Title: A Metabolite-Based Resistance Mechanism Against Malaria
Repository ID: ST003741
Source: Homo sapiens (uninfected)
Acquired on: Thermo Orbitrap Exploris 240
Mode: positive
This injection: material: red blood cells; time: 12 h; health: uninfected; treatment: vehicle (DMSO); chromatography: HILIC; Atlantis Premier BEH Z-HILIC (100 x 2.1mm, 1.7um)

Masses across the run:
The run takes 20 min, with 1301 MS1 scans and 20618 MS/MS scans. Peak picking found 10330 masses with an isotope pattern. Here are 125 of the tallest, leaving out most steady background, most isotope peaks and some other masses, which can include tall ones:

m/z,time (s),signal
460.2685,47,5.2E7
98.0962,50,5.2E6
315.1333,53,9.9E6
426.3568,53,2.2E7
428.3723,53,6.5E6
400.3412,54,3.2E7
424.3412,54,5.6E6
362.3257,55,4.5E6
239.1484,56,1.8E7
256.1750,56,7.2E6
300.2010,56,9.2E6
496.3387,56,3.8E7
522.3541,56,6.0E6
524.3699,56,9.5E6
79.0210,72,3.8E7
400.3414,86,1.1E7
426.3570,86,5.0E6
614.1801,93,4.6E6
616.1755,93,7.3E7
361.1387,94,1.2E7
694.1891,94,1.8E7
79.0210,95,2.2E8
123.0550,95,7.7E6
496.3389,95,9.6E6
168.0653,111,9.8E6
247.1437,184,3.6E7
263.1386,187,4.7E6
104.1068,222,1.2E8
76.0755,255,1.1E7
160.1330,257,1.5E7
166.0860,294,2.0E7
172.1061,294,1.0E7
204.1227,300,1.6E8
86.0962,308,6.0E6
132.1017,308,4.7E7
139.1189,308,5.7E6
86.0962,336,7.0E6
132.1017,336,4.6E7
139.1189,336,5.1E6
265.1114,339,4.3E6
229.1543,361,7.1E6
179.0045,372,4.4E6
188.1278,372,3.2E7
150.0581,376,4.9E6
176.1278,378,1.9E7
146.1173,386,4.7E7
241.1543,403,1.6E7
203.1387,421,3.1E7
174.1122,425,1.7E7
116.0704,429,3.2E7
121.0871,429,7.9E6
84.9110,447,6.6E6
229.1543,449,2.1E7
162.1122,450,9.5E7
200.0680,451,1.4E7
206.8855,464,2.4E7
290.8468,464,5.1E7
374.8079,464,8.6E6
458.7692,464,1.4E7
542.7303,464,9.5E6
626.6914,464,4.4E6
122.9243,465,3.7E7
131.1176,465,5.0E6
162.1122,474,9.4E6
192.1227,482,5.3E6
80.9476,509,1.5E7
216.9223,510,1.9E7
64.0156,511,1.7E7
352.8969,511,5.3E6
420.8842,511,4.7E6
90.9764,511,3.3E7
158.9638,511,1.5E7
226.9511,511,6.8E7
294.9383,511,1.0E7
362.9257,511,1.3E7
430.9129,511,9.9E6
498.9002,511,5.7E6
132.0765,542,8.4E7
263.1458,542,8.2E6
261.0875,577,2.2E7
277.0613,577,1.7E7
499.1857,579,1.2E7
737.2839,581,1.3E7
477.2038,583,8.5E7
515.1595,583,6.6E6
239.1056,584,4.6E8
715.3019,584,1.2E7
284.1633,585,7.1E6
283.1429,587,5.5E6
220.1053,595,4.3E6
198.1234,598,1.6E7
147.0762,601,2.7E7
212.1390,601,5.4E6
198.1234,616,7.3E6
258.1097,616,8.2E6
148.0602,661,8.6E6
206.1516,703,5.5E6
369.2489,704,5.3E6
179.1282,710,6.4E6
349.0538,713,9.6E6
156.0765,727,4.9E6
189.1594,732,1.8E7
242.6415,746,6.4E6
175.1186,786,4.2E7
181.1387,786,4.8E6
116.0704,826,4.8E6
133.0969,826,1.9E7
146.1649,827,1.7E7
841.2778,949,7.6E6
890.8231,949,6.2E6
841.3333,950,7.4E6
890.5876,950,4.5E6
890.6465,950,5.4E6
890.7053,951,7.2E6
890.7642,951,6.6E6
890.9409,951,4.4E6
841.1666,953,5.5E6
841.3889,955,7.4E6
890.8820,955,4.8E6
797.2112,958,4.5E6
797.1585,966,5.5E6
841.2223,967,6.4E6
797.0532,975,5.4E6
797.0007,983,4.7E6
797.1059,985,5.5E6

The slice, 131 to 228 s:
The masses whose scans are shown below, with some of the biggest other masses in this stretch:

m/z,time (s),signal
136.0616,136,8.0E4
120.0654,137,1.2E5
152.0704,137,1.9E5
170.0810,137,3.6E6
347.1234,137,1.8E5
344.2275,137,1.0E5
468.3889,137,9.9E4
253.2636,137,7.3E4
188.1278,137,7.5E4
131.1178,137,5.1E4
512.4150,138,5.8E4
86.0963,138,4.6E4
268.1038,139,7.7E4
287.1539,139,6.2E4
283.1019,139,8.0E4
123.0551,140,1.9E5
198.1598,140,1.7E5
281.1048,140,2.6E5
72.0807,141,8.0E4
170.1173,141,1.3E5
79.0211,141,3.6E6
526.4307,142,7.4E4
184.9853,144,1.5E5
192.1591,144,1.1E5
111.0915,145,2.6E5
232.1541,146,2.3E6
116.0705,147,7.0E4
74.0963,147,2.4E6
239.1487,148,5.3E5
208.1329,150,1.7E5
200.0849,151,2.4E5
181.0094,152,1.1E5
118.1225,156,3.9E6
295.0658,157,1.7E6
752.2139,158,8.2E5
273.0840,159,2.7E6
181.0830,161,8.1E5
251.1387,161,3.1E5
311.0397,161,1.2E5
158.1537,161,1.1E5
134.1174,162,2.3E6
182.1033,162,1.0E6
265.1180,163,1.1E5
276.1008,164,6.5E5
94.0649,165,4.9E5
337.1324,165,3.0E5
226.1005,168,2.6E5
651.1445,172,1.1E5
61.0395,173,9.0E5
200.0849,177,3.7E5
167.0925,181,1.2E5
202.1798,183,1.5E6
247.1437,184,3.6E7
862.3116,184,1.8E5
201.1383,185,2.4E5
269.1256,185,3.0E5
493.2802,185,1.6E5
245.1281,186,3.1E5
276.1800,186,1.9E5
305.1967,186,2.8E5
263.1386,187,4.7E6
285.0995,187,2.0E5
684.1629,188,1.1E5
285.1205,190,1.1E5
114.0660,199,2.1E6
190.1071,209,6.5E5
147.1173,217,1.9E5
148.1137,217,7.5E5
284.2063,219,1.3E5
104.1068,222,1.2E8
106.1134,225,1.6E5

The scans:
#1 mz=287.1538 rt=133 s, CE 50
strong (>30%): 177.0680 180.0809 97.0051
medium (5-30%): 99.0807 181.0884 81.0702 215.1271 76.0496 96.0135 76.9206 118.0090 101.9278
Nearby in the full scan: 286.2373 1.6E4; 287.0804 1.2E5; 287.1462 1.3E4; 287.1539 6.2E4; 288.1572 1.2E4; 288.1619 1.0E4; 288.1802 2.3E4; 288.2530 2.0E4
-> Small ions: 99.0807 C6H11O+, 81.0702 C6H9+. Formula: undetermined. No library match. The spectrum may be mixed.

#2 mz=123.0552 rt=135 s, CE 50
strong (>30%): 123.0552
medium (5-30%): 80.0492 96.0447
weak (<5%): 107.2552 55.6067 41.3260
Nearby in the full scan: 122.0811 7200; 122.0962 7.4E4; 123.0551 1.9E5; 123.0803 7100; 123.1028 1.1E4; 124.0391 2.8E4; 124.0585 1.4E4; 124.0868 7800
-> Tentatively Nicotinamide, NC(=O)c1cccnc1 or a related isomer (C6H6N2O, [M+H]+). Confidence 0.62. Likely class: Pyridines and derivatives.
Annotated peaks:
- m/z 123.0552 C6H7N2O+ precursor
- m/z 96.0447 C5H6NO+ (HCN lost)
- m/z 80.0492 C5H6N+ (HNCO lost)
Structure candidates for C6H6N2O [M+H]+, most likely first:
- Nicotinamide, NC(=O)c1cccnc1 0.47
- Isonicotinamide, NC(=O)c1ccncc1 0.08
- other 0.45

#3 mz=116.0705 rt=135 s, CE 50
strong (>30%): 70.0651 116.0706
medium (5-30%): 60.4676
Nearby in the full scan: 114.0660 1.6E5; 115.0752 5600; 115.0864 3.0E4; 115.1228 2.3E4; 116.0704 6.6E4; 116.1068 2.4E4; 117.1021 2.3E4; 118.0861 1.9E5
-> Likely Proline, O=C(O)C1CCCN1 (C5H9NO2, [M+H]+). Confidence 0.89. Likely class: Carboxylic acids and derivatives. A better scan would help confirm this.
Annotated peaks:
- m/z 116.0706 C5H10NO2+ precursor
- m/z 70.0651 C4H8N+ pyrrolinium (proline/pyrrolidine immonium)
Structure candidates for C5H9NO2 [M+H]+, most likely first:
- Proline, O=C(O)C1CCCN1 0.89
- other 0.11

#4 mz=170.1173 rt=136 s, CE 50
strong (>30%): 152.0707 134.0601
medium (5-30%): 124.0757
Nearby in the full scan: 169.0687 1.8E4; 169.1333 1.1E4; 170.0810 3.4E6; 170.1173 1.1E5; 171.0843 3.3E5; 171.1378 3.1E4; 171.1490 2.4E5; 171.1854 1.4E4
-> Best ion formula, uncertain: C9H16NO2+. A better scan would help confirm this. Much of the strong signal is not assigned to this ion. The spectrum may be mixed.

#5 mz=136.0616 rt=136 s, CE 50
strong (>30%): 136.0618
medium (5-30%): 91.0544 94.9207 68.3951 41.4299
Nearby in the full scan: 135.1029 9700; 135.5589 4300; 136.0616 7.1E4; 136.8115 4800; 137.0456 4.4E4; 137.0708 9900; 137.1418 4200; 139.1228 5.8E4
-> Composition C5H6N5+; not identified further. A better scan would help confirm this.

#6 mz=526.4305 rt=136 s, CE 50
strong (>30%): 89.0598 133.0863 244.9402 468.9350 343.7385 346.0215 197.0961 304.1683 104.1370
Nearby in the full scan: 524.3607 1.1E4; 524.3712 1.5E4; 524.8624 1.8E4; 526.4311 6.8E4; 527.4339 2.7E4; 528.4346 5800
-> Best ion formula, uncertain: C27H60NO8+. A better scan would help confirm this. Much of the strong signal is not assigned to this ion.

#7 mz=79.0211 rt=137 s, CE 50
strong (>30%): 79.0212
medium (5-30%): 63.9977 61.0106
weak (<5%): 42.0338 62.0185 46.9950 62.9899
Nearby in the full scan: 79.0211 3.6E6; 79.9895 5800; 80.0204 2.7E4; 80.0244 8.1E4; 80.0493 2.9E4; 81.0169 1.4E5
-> Likely Dimethyl sulfoxide, C[S+](C)[O-] (C2H6OS, [M+H]+). Confidence 0.78.
Annotated peaks:
- m/z 79.0212 C2H7OS+ precursor
- m/z 61.0106 C2H5S+ (H2O lost)
Structure candidates for C2H6OS [M+H]+, most likely first:
- Dimethyl sulfoxide, C[S+](C)[O-] 0.78
- other 0.22

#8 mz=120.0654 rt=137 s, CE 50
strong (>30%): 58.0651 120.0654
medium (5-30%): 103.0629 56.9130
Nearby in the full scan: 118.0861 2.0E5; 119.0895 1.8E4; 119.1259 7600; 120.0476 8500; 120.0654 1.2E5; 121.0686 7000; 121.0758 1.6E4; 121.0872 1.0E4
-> C4H10NO3+; most likely C4H9NO3 as [M+H]+. No structure assigned. Confidence 0.85.
Annotated peaks:
- m/z 120.0654 C4H10NO3+ precursor
- m/z 58.0651 C3H8N+ (CH2O3 lost)

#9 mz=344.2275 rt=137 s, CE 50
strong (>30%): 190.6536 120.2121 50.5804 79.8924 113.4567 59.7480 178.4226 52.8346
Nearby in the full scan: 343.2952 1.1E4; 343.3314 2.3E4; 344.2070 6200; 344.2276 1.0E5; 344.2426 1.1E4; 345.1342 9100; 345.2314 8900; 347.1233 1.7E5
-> Best ion formula, uncertain: C14H34NO8+. A better scan would help confirm this. Much of the strong signal is not assigned to this ion.

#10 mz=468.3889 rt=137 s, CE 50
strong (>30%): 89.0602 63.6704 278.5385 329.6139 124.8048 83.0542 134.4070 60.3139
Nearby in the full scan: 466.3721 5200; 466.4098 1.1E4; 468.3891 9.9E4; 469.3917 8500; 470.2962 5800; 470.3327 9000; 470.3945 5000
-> Best ion formula, uncertain: C24H54NO7+. A better scan would help confirm this. Much of the strong signal is not assigned to this ion.

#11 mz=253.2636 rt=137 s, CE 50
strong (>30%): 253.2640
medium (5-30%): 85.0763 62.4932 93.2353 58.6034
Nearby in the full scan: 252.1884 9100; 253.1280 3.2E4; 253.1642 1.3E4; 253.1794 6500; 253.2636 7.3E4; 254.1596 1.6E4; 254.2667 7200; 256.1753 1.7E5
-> Best ion formula, uncertain: C16H33N2+. A better scan would help confirm this.

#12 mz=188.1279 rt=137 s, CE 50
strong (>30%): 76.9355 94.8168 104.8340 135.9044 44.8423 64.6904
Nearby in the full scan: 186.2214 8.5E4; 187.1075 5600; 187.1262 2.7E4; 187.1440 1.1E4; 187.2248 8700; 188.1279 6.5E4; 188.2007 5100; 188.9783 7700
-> Composition C9H18NO3+; not identified further. A better scan would help confirm this. Much of the strong signal is not assigned to this ion.

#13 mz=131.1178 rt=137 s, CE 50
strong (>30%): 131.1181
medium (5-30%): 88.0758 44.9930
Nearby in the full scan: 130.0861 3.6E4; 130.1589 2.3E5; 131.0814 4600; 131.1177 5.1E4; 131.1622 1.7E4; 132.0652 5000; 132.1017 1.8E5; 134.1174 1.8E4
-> C6H15N2O+; most likely C6H14N2O as [M+H]+. No structure assigned. A better scan would help confirm this. Confidence 0.73.
Annotated peaks:
- m/z 131.1181 C6H15N2O+ precursor
- m/z 88.0758 C4H10NO+ (C2H5N lost)

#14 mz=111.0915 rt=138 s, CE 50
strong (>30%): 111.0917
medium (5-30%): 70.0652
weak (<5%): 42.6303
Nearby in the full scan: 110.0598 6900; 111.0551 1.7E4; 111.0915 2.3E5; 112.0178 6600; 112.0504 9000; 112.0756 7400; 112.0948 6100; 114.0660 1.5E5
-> Composition C6H11N2+; not identified further. A better scan would help confirm this. Confidence 0.97.
Annotated peaks:
- m/z 111.0917 C6H11N2+ precursor
- m/z 70.0652 C4H8N+ (C2H3N lost)

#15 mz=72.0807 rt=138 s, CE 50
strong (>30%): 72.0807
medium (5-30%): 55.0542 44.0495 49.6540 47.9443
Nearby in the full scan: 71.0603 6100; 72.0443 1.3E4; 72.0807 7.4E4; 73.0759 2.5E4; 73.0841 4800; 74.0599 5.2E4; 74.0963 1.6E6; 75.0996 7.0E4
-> Composition C4H10N+; not identified further. Possibly formed in the source. Confidence 1.00.
Annotated peaks:
- m/z 72.0807 C4H10N+ precursor
- m/z 55.0542 C4H7+ (NH3 lost)
- m/z 44.0495 C2H6N+ (C2H4 lost)

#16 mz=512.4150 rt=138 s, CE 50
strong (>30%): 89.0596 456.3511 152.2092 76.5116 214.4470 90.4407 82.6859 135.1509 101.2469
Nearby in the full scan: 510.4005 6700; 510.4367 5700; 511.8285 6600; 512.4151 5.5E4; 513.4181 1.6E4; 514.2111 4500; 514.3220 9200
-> Best ion formula, uncertain: C26H58NO8+. A better scan would help confirm this. Much of the strong signal is not assigned to this ion.

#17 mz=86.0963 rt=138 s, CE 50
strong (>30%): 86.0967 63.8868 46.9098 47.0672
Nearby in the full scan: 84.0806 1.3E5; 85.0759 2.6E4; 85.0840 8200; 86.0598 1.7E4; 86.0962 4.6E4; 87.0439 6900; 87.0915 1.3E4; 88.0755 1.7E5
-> Best ion formula, uncertain: C5H12N+. Possibly formed in the source.

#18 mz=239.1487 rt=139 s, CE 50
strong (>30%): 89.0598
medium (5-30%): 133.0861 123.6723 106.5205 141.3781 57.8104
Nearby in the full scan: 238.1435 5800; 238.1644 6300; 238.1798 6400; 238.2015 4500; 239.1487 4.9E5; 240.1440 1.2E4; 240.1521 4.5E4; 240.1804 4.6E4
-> Tentatively pentaethylene glycol, OCCOCCOCCOCCOCCO (C10H22O6, [M+H]+). A better scan would help confirm this. Confidence 0.61.
Annotated peaks:
- m/z 133.0861 C6H13O3+
- m/z 89.0598 C4H9O2+
Structure candidates for C10H22O6 [M+H]+, most likely first:
- pentaethylene glycol, OCCOCCOCCOCCOCCO 0.61
- other 0.39

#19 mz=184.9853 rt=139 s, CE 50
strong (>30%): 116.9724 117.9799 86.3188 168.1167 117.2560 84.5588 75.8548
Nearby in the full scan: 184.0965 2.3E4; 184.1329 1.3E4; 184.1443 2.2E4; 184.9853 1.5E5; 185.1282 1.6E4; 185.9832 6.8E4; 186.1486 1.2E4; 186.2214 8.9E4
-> Reads as inorganic or metal-containing ion. A better scan would help confirm this. Confidence 0.78.

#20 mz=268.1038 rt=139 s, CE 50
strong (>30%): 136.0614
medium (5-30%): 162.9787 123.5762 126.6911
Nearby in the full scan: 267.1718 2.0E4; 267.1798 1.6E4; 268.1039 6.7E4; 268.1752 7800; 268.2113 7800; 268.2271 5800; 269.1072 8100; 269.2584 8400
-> Composition C10H14N5O4+; not identified further. A better scan would help confirm this. Confidence 0.94.
Annotated peaks:
- m/z 136.0614 C5H6N5+
Structure candidates for C10H13N5O4 [M+H]+, most likely first:
- 2-(hydroxymethyl)-5-(2-imino-1H-purin-9-yl)oxolane-3,4-diol, N=c1nc2c(c[nH]1)ncn2C1OC(CO)C(O)C1O 0.12
- Adenosine, Nc1ncnc2c1ncn2C1OC(CO)C(O)C1O 0.05
- 2-(6-aminopurin-9-yl)oxane-3,4,5-triol, Nc1ncnc2c1ncn2C1OCC(O)C(O)C1O 0.05
- other 0.78

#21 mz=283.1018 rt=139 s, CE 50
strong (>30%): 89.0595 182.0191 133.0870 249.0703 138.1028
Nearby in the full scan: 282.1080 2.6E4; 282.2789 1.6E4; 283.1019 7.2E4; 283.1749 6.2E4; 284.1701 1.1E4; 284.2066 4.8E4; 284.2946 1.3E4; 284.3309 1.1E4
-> Best ion formula, uncertain: C14H18ClN2O2+. The selected precursor is its M+2 isotope peak. The spectrum may be mixed.

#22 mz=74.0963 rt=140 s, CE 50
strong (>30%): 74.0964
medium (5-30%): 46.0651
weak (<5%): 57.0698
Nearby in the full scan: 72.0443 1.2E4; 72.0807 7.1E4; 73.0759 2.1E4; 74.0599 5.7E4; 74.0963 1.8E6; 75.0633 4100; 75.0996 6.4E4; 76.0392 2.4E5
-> Composition C4H12N+; not identified further. Confidence 1.00. Likely class: Organonitrogen compounds. Possibly formed in the source.
Annotated peaks:
- m/z 74.0964 C4H12N+ precursor
- m/z 57.0698 C4H9+ (NH3 lost)
- m/z 46.0651 C2H8N+ (C2H4 lost)

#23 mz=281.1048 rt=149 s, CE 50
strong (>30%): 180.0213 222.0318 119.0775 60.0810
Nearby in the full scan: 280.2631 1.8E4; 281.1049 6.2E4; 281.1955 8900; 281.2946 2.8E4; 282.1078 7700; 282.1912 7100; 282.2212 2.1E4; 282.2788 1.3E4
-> Tentatively 4-[(3-chlorophenyl)carbamoyloxy]but-2-ynyl-trimethylazanium, C[N+](C)(C)CC#CCOC(=O)Nc1cccc(Cl)c1 or a related isomer (C14H18ClN2O2, [M]+). Confidence 0.64.
Annotated peaks:
- m/z 222.0318 C11H9ClNO2+ (C3H9N lost)
- m/z 180.0213 C9H7ClNO+
- m/z 60.0810 C3H10N+
Structure candidates for C14H18ClN2O2 [M]+, most likely first:
- 4-[(3-chlorophenyl)carbamoyloxy]but-2-ynyl-trimethylazanium, C[N+](C)(C)CC#CCOC(=O)Nc1cccc(Cl)c1 0.42
- other 0.58

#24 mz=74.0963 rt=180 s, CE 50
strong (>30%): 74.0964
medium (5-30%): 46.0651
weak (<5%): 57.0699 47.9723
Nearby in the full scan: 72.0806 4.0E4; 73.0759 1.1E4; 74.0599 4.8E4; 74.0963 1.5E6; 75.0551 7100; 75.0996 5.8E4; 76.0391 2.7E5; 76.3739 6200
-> Composition C4H12N+; not identified further. Confidence 1.00. Likely class: Organonitrogen compounds. Possibly formed in the source.
Annotated peaks:
- m/z 74.0964 C4H12N+ precursor
- m/z 57.0699 C4H9+ (NH3 lost)
- m/z 46.0651 C2H8N+ (C2H4 lost)

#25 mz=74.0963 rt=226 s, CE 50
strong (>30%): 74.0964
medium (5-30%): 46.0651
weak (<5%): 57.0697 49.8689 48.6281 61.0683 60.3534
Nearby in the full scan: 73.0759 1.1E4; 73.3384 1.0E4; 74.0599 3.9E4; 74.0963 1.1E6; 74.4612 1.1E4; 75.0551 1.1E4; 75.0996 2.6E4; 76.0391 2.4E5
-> Composition C4H12N+; not identified further. Confidence 1.00. Likely class: Organonitrogen compounds.
Annotated peaks:
- m/z 74.0964 C4H12N+ precursor
- m/z 57.0697 C4H9+ (NH3 lost)
- m/z 46.0651 C2H8N+ (C2H4 lost)

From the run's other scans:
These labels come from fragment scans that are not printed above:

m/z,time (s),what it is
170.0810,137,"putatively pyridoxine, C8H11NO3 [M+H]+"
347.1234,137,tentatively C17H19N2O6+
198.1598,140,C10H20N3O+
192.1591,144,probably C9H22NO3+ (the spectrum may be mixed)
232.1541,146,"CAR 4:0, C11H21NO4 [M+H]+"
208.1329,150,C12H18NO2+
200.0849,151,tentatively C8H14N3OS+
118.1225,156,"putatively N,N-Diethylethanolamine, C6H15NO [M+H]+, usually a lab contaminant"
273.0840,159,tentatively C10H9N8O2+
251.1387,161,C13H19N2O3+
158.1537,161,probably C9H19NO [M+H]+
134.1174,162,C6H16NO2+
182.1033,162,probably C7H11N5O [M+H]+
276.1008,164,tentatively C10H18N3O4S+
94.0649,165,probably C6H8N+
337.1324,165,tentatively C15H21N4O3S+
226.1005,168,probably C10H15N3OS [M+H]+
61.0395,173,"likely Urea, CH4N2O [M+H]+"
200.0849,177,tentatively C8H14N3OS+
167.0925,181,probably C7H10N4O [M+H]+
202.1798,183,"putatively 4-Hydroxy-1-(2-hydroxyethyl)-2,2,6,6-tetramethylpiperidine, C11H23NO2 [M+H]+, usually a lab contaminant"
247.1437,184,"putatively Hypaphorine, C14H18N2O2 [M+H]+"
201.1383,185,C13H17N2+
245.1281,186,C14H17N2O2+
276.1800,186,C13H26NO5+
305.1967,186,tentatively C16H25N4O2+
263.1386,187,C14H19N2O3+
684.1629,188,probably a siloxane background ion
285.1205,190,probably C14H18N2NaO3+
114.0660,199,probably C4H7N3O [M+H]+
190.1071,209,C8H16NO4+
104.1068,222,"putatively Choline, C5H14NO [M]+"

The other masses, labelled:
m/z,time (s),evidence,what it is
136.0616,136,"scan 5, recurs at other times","probably C5H6N5+ (perhaps background, or a peak's tail)"
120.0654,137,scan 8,probably C4H9NO3 [M+H]+
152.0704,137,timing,probably [M+H-H2O]+ of the molecule that gives 170.0810 (putatively pyridoxine)
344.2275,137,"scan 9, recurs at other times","tentatively C14H34NO8+ (the spectrum may be mixed) (perhaps background, or a peak's tail)"
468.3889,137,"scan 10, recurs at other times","tentatively C24H54NO7+ (the spectrum may be mixed) (perhaps background, or a peak's tail)"
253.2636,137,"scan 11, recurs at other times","tentatively C16H33N2+ (perhaps background, or a peak's tail)"
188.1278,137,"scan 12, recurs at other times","probably C9H18NO3+ (the spectrum may be mixed) (perhaps background, or a peak's tail)"
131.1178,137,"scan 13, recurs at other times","probably C6H14N2O [M+H]+ (perhaps background, or a peak's tail)"
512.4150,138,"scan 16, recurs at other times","tentatively C26H58NO8+ (the spectrum may be mixed) (perhaps background, or a peak's tail)"
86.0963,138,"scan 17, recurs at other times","tentatively C5H12N+ (perhaps background, or a peak's tail)"
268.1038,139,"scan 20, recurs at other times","probably C10H14N5O4+ (perhaps background, or a peak's tail)"
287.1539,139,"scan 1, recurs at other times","not assigned (perhaps background, or a peak's tail)"
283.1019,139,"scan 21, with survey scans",probably an isotope peak of 281.1048
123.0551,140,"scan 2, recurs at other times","tentatively Nicotinamide or an isomer, C6H6N2O [M+H]+ (perhaps background, or a peak's tail)"
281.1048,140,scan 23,"tentatively 4-[(3-chlorophenyl)carbamoyloxy]but-2-ynyl-trimethylazanium or an isomer, C14H18ClN2O2 [M]+"
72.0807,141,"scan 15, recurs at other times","C4H10N+ (perhaps background, or a peak's tail)"
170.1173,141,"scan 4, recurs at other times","tentatively C9H16NO2+ (the spectrum may be mixed) (perhaps background, or a peak's tail)"
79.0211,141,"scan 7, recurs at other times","likely Dimethyl sulfoxide, C2H6OS [M+H]+, usually a lab contaminant (perhaps background, or a peak's tail)"
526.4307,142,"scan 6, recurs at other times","tentatively C27H60NO8+ (the spectrum may be mixed) (perhaps background, or a peak's tail)"
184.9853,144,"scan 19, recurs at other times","probably an inorganic or metal-containing ion (perhaps background, or a peak's tail)"
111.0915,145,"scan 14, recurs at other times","probably C6H11N2+ (perhaps background, or a peak's tail)"
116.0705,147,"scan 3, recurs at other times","likely Proline, C5H9NO2 [M+H]+ (perhaps background, or a peak's tail)"
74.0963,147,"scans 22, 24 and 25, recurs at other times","C4H12N+ (perhaps background, or a peak's tail)"
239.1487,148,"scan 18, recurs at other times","tentatively pentaethylene glycol, C10H22O6 [M+H]+, usually a lab contaminant (perhaps background, or a peak's tail)"
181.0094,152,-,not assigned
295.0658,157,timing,probably [M+Na]+ of the molecule that gives 273.0840 (tentatively C10H8N8O2)
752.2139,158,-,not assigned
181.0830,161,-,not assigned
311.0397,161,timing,probably [M+K]+ of the molecule that gives 273.0840 (tentatively C10H8N8O2)
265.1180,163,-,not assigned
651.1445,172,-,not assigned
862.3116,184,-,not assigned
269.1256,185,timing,probably [M+Na]+ of the molecule that gives 247.1437 (putatively Hypaphorine)
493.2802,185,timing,probably [2M+H]+ of the molecule that gives 247.1437 (putatively Hypaphorine)
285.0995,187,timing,probably [M+K]+ of the molecule that gives 247.1437 (putatively Hypaphorine)
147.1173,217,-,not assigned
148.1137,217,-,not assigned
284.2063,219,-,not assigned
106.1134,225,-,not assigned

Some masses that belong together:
- At 137 s, 2 masses probably come from one molecule, putatively pyridoxine (C8H11NO3): 170.0810 [M+H]+ and 152.0704 [M+H-H2O]+.
- At 159 s, 3 masses probably come from one molecule, C10H8N8O2: 273.0840 [M+H]+, 295.0658 [M+Na]+ and 311.0397 [M+K]+.
- At 184 s, 4 masses probably come from one molecule, putatively Hypaphorine (C14H18N2O2): 247.1437 [M+H]+, 269.1256 [M+Na]+, 285.0995 [M+K]+ and 493.2802 [2M+H]+.